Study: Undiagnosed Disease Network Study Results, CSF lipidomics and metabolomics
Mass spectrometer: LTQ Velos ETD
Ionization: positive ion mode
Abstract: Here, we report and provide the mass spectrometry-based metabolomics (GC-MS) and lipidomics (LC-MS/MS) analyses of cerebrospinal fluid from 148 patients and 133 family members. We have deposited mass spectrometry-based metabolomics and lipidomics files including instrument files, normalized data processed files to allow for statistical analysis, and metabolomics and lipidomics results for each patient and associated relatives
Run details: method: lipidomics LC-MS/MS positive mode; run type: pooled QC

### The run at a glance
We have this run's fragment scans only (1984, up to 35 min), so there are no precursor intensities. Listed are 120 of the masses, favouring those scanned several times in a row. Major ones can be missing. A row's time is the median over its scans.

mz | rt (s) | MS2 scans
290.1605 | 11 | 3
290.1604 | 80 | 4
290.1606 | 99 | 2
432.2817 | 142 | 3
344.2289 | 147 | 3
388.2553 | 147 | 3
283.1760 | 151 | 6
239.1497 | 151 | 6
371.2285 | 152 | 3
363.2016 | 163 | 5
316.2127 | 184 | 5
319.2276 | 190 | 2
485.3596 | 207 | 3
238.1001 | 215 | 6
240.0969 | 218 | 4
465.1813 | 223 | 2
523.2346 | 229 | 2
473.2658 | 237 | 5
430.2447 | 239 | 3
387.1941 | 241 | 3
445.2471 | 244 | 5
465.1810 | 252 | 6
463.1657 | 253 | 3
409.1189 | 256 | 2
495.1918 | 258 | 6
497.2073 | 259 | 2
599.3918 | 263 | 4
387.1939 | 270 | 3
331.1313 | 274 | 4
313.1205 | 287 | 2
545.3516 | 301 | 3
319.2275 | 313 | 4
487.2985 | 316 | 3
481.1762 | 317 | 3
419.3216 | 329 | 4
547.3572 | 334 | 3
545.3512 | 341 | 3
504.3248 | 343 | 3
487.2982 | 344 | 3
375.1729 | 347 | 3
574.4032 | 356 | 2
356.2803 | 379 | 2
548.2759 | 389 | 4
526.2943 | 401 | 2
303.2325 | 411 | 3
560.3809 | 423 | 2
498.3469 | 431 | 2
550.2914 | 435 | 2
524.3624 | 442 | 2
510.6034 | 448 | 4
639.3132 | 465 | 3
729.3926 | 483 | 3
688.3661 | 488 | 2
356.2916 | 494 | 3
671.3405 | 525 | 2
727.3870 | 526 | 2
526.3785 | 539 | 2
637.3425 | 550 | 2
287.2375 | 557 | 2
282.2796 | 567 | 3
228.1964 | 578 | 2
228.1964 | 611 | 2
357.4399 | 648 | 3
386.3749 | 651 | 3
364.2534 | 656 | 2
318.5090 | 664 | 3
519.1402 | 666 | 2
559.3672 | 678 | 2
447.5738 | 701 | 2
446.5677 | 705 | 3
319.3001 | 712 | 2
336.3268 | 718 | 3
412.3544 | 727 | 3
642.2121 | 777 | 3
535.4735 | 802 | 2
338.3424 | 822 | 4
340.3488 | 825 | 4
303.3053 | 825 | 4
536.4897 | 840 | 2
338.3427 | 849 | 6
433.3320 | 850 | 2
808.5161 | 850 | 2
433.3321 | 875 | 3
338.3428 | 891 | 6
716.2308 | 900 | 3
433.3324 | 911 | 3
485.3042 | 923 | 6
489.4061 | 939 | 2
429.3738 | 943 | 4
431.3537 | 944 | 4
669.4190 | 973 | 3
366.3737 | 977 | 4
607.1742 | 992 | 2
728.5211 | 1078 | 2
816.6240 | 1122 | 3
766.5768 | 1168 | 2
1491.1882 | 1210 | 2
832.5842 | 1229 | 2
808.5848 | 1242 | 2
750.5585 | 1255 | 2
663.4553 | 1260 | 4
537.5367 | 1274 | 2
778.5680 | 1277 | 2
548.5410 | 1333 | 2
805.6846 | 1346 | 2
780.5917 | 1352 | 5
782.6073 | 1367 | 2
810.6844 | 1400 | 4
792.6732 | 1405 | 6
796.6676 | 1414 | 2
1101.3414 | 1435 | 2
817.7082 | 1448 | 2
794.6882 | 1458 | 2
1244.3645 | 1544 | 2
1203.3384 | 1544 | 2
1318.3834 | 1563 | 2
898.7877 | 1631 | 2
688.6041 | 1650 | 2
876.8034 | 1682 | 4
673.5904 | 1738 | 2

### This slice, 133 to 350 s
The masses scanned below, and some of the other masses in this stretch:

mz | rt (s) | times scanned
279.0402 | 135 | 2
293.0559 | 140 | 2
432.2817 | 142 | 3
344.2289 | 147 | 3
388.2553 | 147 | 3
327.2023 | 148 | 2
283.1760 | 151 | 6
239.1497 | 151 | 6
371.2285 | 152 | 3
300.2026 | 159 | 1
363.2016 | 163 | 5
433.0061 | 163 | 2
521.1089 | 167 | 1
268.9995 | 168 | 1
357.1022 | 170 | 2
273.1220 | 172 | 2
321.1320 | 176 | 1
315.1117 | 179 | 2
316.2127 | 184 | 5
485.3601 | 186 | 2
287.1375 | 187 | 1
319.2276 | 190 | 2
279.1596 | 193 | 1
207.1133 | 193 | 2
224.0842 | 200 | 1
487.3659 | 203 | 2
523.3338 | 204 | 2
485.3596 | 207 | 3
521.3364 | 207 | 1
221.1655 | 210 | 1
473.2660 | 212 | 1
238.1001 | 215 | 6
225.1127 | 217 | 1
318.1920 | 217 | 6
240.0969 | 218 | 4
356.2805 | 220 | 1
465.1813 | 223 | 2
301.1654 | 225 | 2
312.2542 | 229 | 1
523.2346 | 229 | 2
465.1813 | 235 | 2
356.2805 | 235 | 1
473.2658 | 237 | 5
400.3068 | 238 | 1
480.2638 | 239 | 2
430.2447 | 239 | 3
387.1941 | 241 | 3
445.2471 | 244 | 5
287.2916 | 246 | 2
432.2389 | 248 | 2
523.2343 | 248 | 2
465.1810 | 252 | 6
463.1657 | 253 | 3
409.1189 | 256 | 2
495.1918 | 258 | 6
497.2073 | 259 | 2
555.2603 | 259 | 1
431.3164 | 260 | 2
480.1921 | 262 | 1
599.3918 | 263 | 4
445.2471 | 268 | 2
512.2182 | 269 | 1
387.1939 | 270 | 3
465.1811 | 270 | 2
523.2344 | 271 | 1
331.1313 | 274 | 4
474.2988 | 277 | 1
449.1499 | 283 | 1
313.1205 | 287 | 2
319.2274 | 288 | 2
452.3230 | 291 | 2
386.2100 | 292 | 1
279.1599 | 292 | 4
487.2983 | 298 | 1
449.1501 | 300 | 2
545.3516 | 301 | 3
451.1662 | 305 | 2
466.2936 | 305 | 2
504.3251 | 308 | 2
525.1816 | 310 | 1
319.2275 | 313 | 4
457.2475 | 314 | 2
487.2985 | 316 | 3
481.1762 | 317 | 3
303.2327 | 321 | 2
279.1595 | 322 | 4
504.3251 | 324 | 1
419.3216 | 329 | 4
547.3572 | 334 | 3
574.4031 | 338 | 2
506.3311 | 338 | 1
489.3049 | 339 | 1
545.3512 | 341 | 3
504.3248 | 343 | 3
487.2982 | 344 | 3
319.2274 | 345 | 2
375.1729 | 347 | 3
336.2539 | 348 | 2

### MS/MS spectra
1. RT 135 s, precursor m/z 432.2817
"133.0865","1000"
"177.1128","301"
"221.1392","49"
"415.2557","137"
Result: [M+NH4]+ of C18H38O10: Nonaethylene glycol, OCCOCCOCCOCCOCCOCCOCCOCCOCCO. Confidence 0.92. Likely class: Organooxygen compounds.
Assigned peaks:
m/z 415.2557 C18H39O10+ loss of NH3
m/z 221.1392 C10H21O5+ from *CCOCCOCCOCCOCCO
m/z 177.1128 C8H17O4+ from *CCOCCOCCOCCO
m/z 133.0865 C6H13O3+ from *CCOCCOCCO
Possible structures for C18H38O10 [M+NH4]+ (probability):
Nonaethylene glycol, OCCOCCOCCOCCOCCOCCOCCOCCOCCO 0.92
something else 0.08

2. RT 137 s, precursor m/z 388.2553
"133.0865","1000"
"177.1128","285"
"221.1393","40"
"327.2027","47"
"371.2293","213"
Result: [M+NH4]+ of C16H34O9: Octaethylene glycol, OCCOCCOCCOCCOCCOCCOCCOCCO. Confidence 0.92. Likely class: Organooxygen compounds.
Assigned peaks:
m/z 371.2293 C16H35O9+ loss of NH3
m/z 327.2027 C14H31O8+ from *OCCOCCOCCOCCOCCOCCOCCO
m/z 177.1128 C8H17O4+ from *CCOCCOCCOCCO
m/z 133.0865 C6H13O3+ from *CCOCCOCCO
Possible structures for C16H34O9 [M+NH4]+ (probability):
Octaethylene glycol, OCCOCCOCCOCCOCCOCCOCCOCCO 0.92
something else 0.08

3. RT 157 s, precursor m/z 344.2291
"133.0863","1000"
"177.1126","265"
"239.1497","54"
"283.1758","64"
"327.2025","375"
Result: [M+NH4]+ of C14H30O8: heptaethylene glycol, OCCOCCOCCOCCOCCOCCOCCO. Confidence 0.99. Likely class: Organooxygen compounds.
Assigned peaks:
m/z 327.2025 C14H31O8+ loss of NH3
m/z 283.1758 C12H27O7+ from *OCCOCCOCCOCCOCCOCCO
m/z 239.1497 C10H23O6+ from *OCCOCCOCCOCCOCCO
m/z 177.1126 C8H17O4+ from *CCOCCOCCOCCO
m/z 133.0863 C6H13O3+ from *CCOCCOCCO
Possible structures for C14H30O8 [M+NH4]+ (probability):
heptaethylene glycol, OCCOCCOCCOCCOCCOCCOCCO 0.99
something else 0.01

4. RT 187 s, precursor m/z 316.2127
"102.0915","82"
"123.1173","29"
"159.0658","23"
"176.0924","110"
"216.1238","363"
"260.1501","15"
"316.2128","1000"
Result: Tentatively COC(=O)CCC(=O)OCCN1C(C)(C)CC(O)CC1(C)C (C16H29NO5, [M+H]+). Confidence 0.64.
Assigned peaks:
m/z 316.2128 precursor
m/z 260.1501 C12H22NO5+ loss of C4H8
m/z 216.1238 C10H18NO4+
m/z 176.0924 C7H14NO4+
m/z 159.0658 C7H11O4+
m/z 123.1173 C9H15+
m/z 102.0915 C5H12NO+
Possible structures for C16H29NO5 [M+H]+ (probability):
COC(=O)CCC(=O)OCCN1C(C)(C)CC(O)CC1(C)C 0.64
C=C(CC(=O)OC)OOCCN1C(C)(C)CC(O)CC1(C)C 0.06
COC(=O)CCC(=O)OCCN1C(C)(C)CCC(O)C1(C)C 0.03
something else 0.27

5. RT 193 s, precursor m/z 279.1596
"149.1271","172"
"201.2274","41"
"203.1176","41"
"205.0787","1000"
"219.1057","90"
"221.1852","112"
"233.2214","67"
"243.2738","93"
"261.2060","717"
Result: The ion is C16H23O4+. This scan alone may not settle the call. Some main peaks are unassigned, so the spectrum may be mixed.

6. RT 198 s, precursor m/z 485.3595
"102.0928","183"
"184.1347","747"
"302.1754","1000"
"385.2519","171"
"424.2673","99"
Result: The ion is C26H49N2O6+. This scan alone may not settle the call.

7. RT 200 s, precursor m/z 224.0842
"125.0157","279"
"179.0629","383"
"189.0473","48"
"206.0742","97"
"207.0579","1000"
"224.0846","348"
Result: The ion is C12H15ClNO+. Confidence 1.00. Likely class: Benzene and substituted derivatives.
Assigned peaks:
m/z 224.0846 precursor
m/z 207.0579 C12H12ClO+ loss of NH3
m/z 206.0742 C12H13ClN+ loss of H2O
m/z 189.0473 C12H10Cl+ loss of H2O + NH3
m/z 179.0629 C11H12Cl+ loss of CH3NO
m/z 125.0157 C7H6Cl+ loss of C5H9NO

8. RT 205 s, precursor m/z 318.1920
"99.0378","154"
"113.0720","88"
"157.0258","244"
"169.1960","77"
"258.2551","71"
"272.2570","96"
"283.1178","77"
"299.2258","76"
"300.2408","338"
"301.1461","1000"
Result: The ion is C15H28NO6+. This scan alone may not settle the call.

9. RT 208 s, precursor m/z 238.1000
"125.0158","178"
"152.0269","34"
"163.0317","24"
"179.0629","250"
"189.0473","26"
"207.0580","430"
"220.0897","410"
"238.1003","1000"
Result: Ketamine, C13H16ClNO, [M+H]+, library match (level 2). SMILES O=C1CCCCC1(NC)c1ccccc1Cl. Compound class: Benzenoids > Benzene and substituted derivatives.
Assigned peaks:
m/z 238.1003 precursor
m/z 220.0897 C13H15ClN+ loss of H2O
m/z 207.0580 C12H12ClO+ loss of CH5N
m/z 189.0473 C12H10Cl+
m/z 179.0629 C11H12Cl+ loss of C2H5NO
m/z 163.0317 C10H8Cl+ loss of C3H9NO
m/z 152.0269 C8H7ClN+ loss of C5H10O
m/z 125.0158 C7H6Cl+ chlorobenzyl

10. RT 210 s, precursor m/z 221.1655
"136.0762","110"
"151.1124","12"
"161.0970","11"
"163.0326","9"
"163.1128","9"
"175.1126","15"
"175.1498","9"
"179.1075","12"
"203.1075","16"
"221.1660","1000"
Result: Ion C13H21N2O+, likely [M+H]+ of C13H20N2O; structure open. Confidence 0.96.
Assigned peaks:
m/z 221.1660 precursor
m/z 175.1126 C12H15O+ loss of CH6N2
m/z 163.1128 C11H15O+ loss of C2H6N2
m/z 161.0970 C11H13O+ loss of C2H8N2
m/z 151.1124 C10H15O+ loss of C3H6N2
m/z 136.0762 C8H10NO+ loss of C5H11N
Possible structures for C13H20N2O [M+H]+ (probability):
prilocaine, CCCNC(C)C(=O)Nc1ccccc1C 0.26
something else 0.74

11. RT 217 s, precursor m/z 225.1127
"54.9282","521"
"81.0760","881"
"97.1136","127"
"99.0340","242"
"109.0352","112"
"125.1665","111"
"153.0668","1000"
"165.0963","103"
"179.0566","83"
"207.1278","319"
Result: Tentative composition C12H17O4+. This scan alone may not settle the call. Some main peaks are unassigned, so the spectrum may be mixed.

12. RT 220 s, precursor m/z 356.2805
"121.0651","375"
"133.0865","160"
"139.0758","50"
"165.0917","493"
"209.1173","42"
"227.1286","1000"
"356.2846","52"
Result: The ion is C20H38NO4+. Confidence 1.00. Likely class: Benzene and substituted derivatives.
Assigned peaks:
m/z 356.2846 precursor
m/z 227.1286 C12H19O4+
m/z 165.0917 C10H13O2+
m/z 139.0758 C8H11O2+
m/z 121.0651 C8H9O+

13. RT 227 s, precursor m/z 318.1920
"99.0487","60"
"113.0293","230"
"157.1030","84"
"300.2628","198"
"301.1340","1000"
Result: The ion is C15H28NO6+. This scan alone may not settle the call. Some main peaks are unassigned, so the spectrum may be mixed.

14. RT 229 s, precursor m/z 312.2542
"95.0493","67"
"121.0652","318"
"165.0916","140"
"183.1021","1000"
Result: [M+NH4]+ of C18H30O3; a weak lead is NP-40, CC(C)(C)CC(C)(C)c1ccc(OCCOCCO)cc1 or something close to it. Confidence 0.51.
Assigned peaks:
m/z 183.1021 C10H15O3+
m/z 165.0916 C10H13O2+
m/z 121.0652 C8H9O+
m/z 95.0493 C6H7O+
Possible structures for C18H30O3 [M+NH4]+ (probability):
NP-40, CC(C)(C)CC(C)(C)c1ccc(OCCOCCO)cc1 0.44
something else 0.56

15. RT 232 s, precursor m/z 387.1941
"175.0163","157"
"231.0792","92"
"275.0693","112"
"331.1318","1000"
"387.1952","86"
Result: Losses from the precursor: C4H8 to 331.1318. Formula candidates: C19H32O6P+ 0.56. Top candidate: [M+H]+ of C19H31O6P. If C19H32O6P+: peaks explained: 331.1318 C15H24O6P+, 275.0693 C11H16O6P+, 231.0792 C10H16O4P+, 175.0163 C6H8O4P+.

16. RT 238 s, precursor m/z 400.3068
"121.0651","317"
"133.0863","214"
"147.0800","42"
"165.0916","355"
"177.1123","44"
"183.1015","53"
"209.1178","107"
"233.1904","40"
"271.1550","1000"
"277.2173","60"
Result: [M+NH4]+ of C22H38O5; a weak lead is Triton X-45(n=4), CC(C)(C)CC(C)(C)c1ccc(OCCOCCOCCOCCO)cc1 or something close to it. Confidence 0.52.
Assigned peaks:
m/z 271.1550 C14H23O5+
m/z 209.1178 C12H17O3+
m/z 183.1015 C10H15O3+
m/z 165.0916 C10H13O2+
m/z 147.0800 C10H11O+
m/z 121.0651 C8H9O+
Possible structures for C22H38O5 [M+NH4]+ (probability):
Triton X-45(n=4), CC(C)(C)CC(C)(C)c1ccc(OCCOCCOCCOCCO)cc1 0.43
CCCCCC(C)(C)c1ccc(OCCOCCOCCOCCO)cc1 0.04
something else 0.53

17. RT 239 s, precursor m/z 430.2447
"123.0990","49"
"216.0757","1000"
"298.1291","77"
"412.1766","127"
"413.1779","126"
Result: The ion is C21H36NO8+. This scan alone may not settle the call. Some main peaks are unassigned, so the spectrum may be mixed.

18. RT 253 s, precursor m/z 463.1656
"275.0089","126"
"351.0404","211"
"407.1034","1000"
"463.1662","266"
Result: Losses from the precursor: C4H8 to 407.1034. Formula candidates: C20H33O8P2+ 0.44; C29H23N2O4+ 0.09.

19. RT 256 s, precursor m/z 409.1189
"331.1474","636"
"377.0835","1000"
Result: Reads as metal adduct ion. This scan alone may not settle the call. Confidence 0.79.

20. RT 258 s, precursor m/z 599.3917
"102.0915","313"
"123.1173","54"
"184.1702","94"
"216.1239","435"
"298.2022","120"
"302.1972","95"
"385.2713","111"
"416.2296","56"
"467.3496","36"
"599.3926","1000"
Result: Formula candidates: C31H55N2O9+ 0.76. If C31H55N2O9+: assigned ions: 467.3496 C26H47N2O5+, 416.2296 C20H34NO8+, 385.2713 C20H37N2O5+, 302.1972 C15H28NO5+, 298.2022 C16H28NO4+, 216.1239 C10H18NO4+, 184.1702 C11H22NO+, 123.1173 C9H15+, 102.0915 C5H12NO+.

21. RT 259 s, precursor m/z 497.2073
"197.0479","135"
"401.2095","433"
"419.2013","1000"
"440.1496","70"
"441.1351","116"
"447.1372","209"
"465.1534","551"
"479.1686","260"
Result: Tentative composition C25H30ClN6O3+. This scan alone may not settle the call.

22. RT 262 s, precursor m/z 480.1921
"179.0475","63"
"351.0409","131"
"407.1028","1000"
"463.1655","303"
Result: Losses from the precursor: NH3 to 463.1655.

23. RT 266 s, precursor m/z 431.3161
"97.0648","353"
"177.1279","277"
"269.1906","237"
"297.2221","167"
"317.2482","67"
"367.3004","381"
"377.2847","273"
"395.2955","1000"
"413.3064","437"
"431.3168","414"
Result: [M+H]+ of C27H42O4; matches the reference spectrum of CC(CCCC(C)C1CCC2C3C(O)CC4=CC(=O)CCC4(C)C3CCC12C)C(=O)O. Ambiguous: CC(CCCC(C)C1CCC2C3C(O)C=C4CC(=O)CCC4(C)C3CCC12C)C(=O)O fits too. Compound class: Steroids and steroid derivatives.
Assigned peaks:
m/z 431.3168 precursor
m/z 413.3064 C27H41O3+ loss of H2O
m/z 395.2955 C27H39O2+ loss of 2 H2O
m/z 377.2847 C27H37O+ loss of 3 H2O
m/z 367.3004 C26H39O+ loss of CH2O2 + H2O
m/z 317.2482 C21H33O2+
m/z 297.2221 C21H29O+
m/z 269.1906 C19H25O+
m/z 177.1279 C12H17O+
m/z 97.0648 C6H9O+

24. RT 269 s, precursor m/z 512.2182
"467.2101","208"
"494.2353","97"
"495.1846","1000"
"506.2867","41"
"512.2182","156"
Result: Tentative composition C25H31ClN7O3+.

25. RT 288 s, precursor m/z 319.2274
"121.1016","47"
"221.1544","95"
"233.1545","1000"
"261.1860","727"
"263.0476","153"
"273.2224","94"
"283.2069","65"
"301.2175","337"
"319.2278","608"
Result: The ion is C20H31O3+. Confidence 1.00.
Assigned peaks:
m/z 319.2278 precursor
m/z 301.2175 C20H29O2+ loss of H2O
m/z 283.2069 C20H27O+ loss of 2 H2O
m/z 273.2224 C19H29O+ loss of CH2O2
m/z 261.1860 C17H25O2+ loss of C3H6O
m/z 233.1545 C15H21O2+ loss of C5H10O
m/z 221.1544 C14H21O2+ loss of C6H10O
m/z 121.1016 C9H13+

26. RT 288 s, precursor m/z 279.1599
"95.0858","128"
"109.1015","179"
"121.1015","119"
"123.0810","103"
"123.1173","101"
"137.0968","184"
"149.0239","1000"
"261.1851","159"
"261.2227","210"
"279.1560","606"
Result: The ion is C16H23O4+. Confidence 1.00. Likely class: Benzene and substituted derivatives.
Assigned peaks:
m/z 149.0239 C8H5O3+
m/z 137.0968 C9H13O+
m/z 123.1173 C9H15+
m/z 123.0810 C8H11O+
m/z 121.1015 C9H13+
m/z 109.1015 C8H13+
m/z 95.0858 C7H11+

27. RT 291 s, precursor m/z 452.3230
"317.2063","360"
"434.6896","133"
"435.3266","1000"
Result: The ion is C22H46NO8+. This scan alone may not settle the call. Some main peaks are unassigned, so the spectrum may be mixed.

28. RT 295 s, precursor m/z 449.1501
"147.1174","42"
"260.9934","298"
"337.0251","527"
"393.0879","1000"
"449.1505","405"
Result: Losses from the precursor: C4H8 to 393.0879. Formula candidates: C19H31O8P2+ 0.40; C24H27NaO5P+ 0.09.

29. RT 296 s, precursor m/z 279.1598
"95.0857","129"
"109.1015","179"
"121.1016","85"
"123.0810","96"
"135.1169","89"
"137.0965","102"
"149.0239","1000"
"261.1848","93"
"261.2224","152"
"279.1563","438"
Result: Ion C16H23O4+, likely [M+H]+ of C16H22O4; structure open. Confidence 1.00. Likely class: Benzene and substituted derivatives.
Assigned peaks:
m/z 149.0239 C8H5O3+
m/z 137.0965 C9H13O+
m/z 135.1169 C10H15+
m/z 123.0810 C8H11O+
m/z 121.1016 C9H13+
m/z 109.1015 C8H13+
m/z 95.0857 C7H11+

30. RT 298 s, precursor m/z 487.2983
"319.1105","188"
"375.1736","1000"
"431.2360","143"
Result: Tentatively CC(C)(C)c1cc2c(c(C(C)(C)C)c1)OP(=O)(O)Oc1c(cc(C(C)(C)C)cc1C(C)(C)C)C2 (C29H43O4P, [M+H]+). Confidence 0.53. Likely class: Organic phosphoric acids and derivatives.
Assigned peaks:
m/z 431.2360 C25H36O4P+ loss of C4H8
m/z 375.1736 C21H28O4P+
m/z 319.1105 C17H20O4P+
Possible structures for C29H43O4P [M+H]+ (probability):
CC(C)(C)c1cc2c(c(C(C)(C)C)c1)OP(=O)(O)Oc1c(cc(C(C)(C)C)cc1C(C)(C)C)C2 0.53
CC(C)(C)c1ccc2c(C(C)(C)C)c1Cc1c(C(C)(C)C)ccc(c1C(C)(C)C)OP(=O)(O)O2 0.04
COP1(=O)Oc2c(cc(C(C)(C)C)cc2C(C)(C)C)-c2cc(C(C)(C)C)cc(C(C)(C)C)c2O1 0.04
CC(C)(C)c1cc2c(c(C(C)(C)C)c1)Cc1c(cc(C(C)(C)C)cc1C(C)(C)C)OP(=O)(O)O2 0.04
something else 0.35

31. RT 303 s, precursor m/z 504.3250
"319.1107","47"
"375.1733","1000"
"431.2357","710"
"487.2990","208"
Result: Tentative composition C29H47NO4P+. Confidence 0.59.
Assigned peaks:
m/z 487.2990 C29H44O4P+ loss of NH3
m/z 431.2357 C25H36O4P+ loss of C4H11N
m/z 375.1733 C21H28O4P+
m/z 319.1107 C17H20O4P+
Possible structures for C29H43O4P [M+NH4]+ (probability):
CC(C)(C)c1cc2c(c(C(C)(C)C)c1)OP(=O)(O)Oc1c(cc(C(C)(C)C)cc1C(C)(C)C)C2 0.47
something else 0.53

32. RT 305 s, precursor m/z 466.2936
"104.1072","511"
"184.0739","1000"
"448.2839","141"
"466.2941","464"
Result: Lipid: LPC 14:1 (C22H44NO7P, [M+H]+).
Assigned peaks:
m/z 466.2941 precursor
m/z 448.2839 C22H43NO6P+ loss of H2O
m/z 184.0739 C5H15NO4P+
m/z 104.1072 C5H14NO+

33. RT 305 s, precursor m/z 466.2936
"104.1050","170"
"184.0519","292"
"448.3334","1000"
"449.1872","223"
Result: Tentative composition C22H45NO7P+. Some main peaks are unassigned, so the spectrum may be mixed.

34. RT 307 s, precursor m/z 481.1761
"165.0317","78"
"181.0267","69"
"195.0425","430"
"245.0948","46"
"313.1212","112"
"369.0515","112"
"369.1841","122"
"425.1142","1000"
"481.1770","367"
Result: Losses from the precursor: C4H8 to 425.1142. Formula candidates: C20H35O9P2+ 0.49; C25H31NaO6P+ 0.24.

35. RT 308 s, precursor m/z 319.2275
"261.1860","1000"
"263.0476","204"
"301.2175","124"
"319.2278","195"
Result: The ion is C20H31O3+. Confidence 1.00.
Assigned peaks:
m/z 319.2278 precursor
m/z 301.2175 C20H29O2+ loss of H2O
m/z 261.1860 C17H25O2+ loss of C3H6O

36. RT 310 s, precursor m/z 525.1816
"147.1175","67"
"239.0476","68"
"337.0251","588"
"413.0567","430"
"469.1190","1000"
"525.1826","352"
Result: Tentative composition C25H35O8P2+. Confidence 0.67.
Assigned peaks:
m/z 525.1826 precursor
m/z 469.1190 C21H27O8P2+ loss of C4H8
m/z 413.0567 C17H19O8P2+
m/z 337.0251 C11H15O8P2+
m/z 239.0476 C11H12O4P+
m/z 147.1175 C11H15+
Possible structures for C25H34O8P2 [M+H]+ (probability):
CC(C)(C)c1ccc(OP2(=O)OCC3(COP(=O)(Oc4ccccc4)OC3)CO2)c(C(C)(C)C)c1 (in silico) 0.13
something else 0.87

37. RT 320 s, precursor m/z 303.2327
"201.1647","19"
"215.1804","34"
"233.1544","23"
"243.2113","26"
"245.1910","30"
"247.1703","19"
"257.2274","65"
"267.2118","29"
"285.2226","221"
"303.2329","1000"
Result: Tentative composition C20H31O2+. This scan alone may not settle the call. Confidence 0.81.
Assigned peaks:
m/z 303.2329 precursor
m/z 285.2226 C20H29O+ loss of H2O
m/z 267.2118 C20H27+ loss of 2 H2O
m/z 257.2274 C19H29+ loss of CH2O2
m/z 247.1703 C16H23O2+ loss of C4H8
m/z 245.1910 C17H25O+ loss of C3H6O
m/z 243.2113 C18H27+ loss of C2H4O2
m/z 233.1544 C15H21O2+ loss of C5H10
m/z 215.1804 C16H23+ loss of C4H8O2
m/z 201.1647 C15H21+

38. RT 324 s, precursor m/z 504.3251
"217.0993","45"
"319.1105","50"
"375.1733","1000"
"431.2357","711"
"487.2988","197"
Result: Tentative composition C29H47NO4P+. Confidence 0.59.
Assigned peaks:
m/z 487.2988 C29H44O4P+ loss of NH3
m/z 431.2357 C25H36O4P+ loss of C4H11N
m/z 375.1733 C21H28O4P+
m/z 319.1105 C17H20O4P+
m/z 217.0993 C10H18O3P+
Possible structures for C29H43O4P [M+NH4]+ (probability):
CC(C)(C)c1cc2c(c(C(C)(C)C)c1)OP(=O)(O)Oc1c(cc(C(C)(C)C)cc1C(C)(C)C)C2 0.47
something else 0.53

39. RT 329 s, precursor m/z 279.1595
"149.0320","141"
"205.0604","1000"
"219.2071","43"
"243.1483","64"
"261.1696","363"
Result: The ion is C16H23O4+. This scan alone may not settle the call. Some main peaks are unassigned, so the spectrum may be mixed.

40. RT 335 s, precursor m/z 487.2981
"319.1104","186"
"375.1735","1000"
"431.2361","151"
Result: Tentatively CC(C)(C)c1cc2c(c(C(C)(C)C)c1)OP(=O)(O)Oc1c(cc(C(C)(C)C)cc1C(C)(C)C)C2 (C29H43O4P, [M+H]+). Confidence 0.54. Likely class: Organic phosphoric acids and derivatives.
Assigned peaks:
m/z 431.2361 C25H36O4P+ loss of C4H8
m/z 375.1735 C21H28O4P+
m/z 319.1104 C17H20O4P+
Possible structures for C29H43O4P [M+H]+ (probability):
CC(C)(C)c1cc2c(c(C(C)(C)C)c1)OP(=O)(O)Oc1c(cc(C(C)(C)C)cc1C(C)(C)C)C2 0.54
CC(C)(C)c1ccc2c(C(C)(C)C)c1Cc1c(C(C)(C)C)ccc(c1C(C)(C)C)OP(=O)(O)O2 0.04
COP1(=O)Oc2c(cc(C(C)(C)C)cc2C(C)(C)C)-c2cc(C(C)(C)C)cc(C(C)(C)C)c2O1 0.04
CC(C)(C)c1cc2c(c(C(C)(C)C)c1)Cc1c(cc(C(C)(C)C)cc1C(C)(C)C)OP(=O)(O)O2 0.04
something else 0.34

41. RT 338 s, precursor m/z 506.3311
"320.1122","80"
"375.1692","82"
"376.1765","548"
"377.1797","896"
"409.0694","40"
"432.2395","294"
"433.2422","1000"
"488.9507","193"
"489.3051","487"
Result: Tentative composition C29H47NO4P+. The selected precursor is its M+2 isotope peak.

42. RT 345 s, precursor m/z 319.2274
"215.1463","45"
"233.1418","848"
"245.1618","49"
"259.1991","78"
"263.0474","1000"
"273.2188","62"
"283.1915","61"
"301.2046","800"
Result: Tentative composition C20H31O3+. This scan alone may not settle the call. Some main peaks are unassigned, so the spectrum may be mixed.

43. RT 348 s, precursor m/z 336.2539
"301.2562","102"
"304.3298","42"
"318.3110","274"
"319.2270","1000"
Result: The ion is C20H34NO3+. Confidence 1.00.
Assigned peaks:
m/z 319.2270 C20H31O3+ loss of NH3
Possible structures for C20H30O3 [M+NH4]+ (probability):
Oxymesterone, CC12CCC(=O)C(O)=C1CCC1C2CCC2(C)C1CCC2(C)O 0.10
something else 0.90

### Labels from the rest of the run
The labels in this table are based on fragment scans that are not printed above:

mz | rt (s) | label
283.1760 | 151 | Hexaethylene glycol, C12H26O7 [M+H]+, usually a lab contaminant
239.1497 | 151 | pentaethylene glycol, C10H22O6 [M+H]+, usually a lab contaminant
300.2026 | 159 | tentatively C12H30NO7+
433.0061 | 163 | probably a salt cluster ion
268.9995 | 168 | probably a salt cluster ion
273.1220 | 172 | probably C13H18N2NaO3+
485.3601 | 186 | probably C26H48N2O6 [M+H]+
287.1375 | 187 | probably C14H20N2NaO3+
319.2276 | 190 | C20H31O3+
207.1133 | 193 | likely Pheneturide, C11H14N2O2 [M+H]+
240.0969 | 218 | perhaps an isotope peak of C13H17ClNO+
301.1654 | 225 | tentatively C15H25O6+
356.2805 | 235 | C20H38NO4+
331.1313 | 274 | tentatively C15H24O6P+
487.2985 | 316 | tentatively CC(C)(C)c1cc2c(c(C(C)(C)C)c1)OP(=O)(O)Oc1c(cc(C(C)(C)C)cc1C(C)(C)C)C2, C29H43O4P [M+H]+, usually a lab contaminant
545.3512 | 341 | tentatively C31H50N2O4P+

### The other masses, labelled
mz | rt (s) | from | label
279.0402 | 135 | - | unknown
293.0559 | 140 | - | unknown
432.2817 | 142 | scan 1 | Nonaethylene glycol, C18H38O10 [M+NH4]+, usually a lab contaminant
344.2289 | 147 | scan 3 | heptaethylene glycol, C14H30O8 [M+NH4]+, usually a lab contaminant
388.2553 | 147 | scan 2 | Octaethylene glycol, C16H34O9 [M+NH4]+, usually a lab contaminant
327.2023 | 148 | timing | probably [M+H]+ of the molecule that gives 344.2289 (heptaethylene glycol), usually a lab contaminant
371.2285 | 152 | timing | probably [M+H]+ of the molecule that gives 388.2553 (Octaethylene glycol), usually a lab contaminant
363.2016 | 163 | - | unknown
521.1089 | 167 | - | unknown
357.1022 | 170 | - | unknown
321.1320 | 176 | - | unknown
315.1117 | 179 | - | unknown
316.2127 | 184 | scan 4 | tentatively COC(=O)CCC(=O)OCCN1C(C)(C)CC(O)CC1(C)C, C16H29NO5 [M+H]+, usually a lab contaminant
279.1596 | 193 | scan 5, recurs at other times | probably C16H23O4+ (the spectrum may be mixed) (perhaps background, or a peak's tail)
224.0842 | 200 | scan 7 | C12H15ClNO+
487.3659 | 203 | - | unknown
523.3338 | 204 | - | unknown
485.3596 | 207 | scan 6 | probably C26H49N2O6+
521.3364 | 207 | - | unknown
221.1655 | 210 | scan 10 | probably C13H20N2O [M+H]+
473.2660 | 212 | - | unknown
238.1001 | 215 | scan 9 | putatively Ketamine, C13H16ClNO [M+H]+
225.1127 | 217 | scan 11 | tentatively C12H17O4+ (the spectrum may be mixed)
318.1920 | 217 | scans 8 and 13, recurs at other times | probably C15H28NO6+ (perhaps background, or a peak's tail)
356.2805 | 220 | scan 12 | C20H38NO4+
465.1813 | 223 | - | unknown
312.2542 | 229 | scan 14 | tentatively NP-40 or an isomer, C18H30O3 [M+NH4]+, usually a lab contaminant
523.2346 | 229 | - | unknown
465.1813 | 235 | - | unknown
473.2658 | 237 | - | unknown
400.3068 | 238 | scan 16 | tentatively Triton X-45(n=4) or an isomer, C22H38O5 [M+NH4]+, usually a lab contaminant
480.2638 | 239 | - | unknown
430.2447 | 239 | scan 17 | probably C21H36NO8+ (the spectrum may be mixed)
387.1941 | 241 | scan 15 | unknown
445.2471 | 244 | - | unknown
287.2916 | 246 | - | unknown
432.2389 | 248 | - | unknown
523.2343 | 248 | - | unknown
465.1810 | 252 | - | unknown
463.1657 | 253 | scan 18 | unknown
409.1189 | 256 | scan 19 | probably a metal adduct ion
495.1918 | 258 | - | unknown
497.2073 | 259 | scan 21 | tentatively C25H30ClN6O3+
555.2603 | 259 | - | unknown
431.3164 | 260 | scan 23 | putatively CC(CCCC(C)C1CCC2C3C(O)CC4=CC(=O)CCC4(C)C3CCC12C)C(=O)O or an isomer, C27H42O4 [M+H]+
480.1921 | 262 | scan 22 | unknown
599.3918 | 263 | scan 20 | unknown
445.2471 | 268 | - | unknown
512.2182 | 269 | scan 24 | tentatively C25H31ClN7O3+
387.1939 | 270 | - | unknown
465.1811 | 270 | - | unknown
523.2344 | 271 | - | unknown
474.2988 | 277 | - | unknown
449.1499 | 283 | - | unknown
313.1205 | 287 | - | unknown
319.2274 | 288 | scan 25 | C20H31O3+
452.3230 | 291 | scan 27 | probably C22H46NO8+ (the spectrum may be mixed)
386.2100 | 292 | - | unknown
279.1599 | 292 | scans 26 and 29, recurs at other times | probably C16H22O4 [M+H]+ (perhaps background, or a peak's tail)
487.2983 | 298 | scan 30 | tentatively CC(C)(C)c1cc2c(c(C(C)(C)C)c1)OP(=O)(O)Oc1c(cc(C(C)(C)C)cc1C(C)(C)C)C2, C29H43O4P [M+H]+, usually a lab contaminant
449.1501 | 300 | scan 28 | unknown
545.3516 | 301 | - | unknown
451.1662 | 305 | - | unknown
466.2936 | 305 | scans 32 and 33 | LPC 14:1, C22H44NO7P [M+H]+
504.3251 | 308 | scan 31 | tentatively C29H47NO4P+
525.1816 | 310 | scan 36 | tentatively C25H35O8P2+
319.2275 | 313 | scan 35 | C20H31O3+
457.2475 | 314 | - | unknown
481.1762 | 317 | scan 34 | unknown
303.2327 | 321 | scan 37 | tentatively C20H31O2+
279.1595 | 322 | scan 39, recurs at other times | probably C16H23O4+ (the spectrum may be mixed) (perhaps background, or a peak's tail)
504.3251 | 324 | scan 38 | tentatively C29H47NO4P+
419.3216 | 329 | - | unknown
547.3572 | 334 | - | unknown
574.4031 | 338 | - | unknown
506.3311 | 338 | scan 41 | perhaps an isotope peak of C29H47NO4P+
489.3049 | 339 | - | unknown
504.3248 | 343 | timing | probably [M+NH4]+ of the molecule that gives 487.2982 (C29H43O4P), usually a lab contaminant
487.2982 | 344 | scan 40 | tentatively CC(C)(C)c1cc2c(c(C(C)(C)C)c1)OP(=O)(O)Oc1c(cc(C(C)(C)C)cc1C(C)(C)C)C2, C29H43O4P [M+H]+, usually a lab contaminant
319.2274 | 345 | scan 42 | tentatively C20H31O3+ (the spectrum may be mixed)
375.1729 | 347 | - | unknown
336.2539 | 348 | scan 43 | C20H34NO3+

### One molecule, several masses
- At 147 s, 2 masses probably come from one molecule, heptaethylene glycol (C14H30O8), usually a lab contaminant: 344.2289 [M+NH4]+ and 327.2023 [M+H]+.
- At 147 s, 2 masses probably come from one molecule, Octaethylene glycol (C16H34O9), usually a lab contaminant: 388.2553 [M+NH4]+ and 371.2285 [M+H]+.
- At 344 s, 2 masses probably come from one molecule, tentatively CC(C)(C)c1cc2c(c(C(C)(C)C)c1)OP(=O)(O)Oc1c(cc(C(C)(C)C)cc1C(C)(C)C)C2 (C29H43O4P), usually a lab contaminant: 487.2982 [M+H]+ and 504.3248 [M+NH4]+.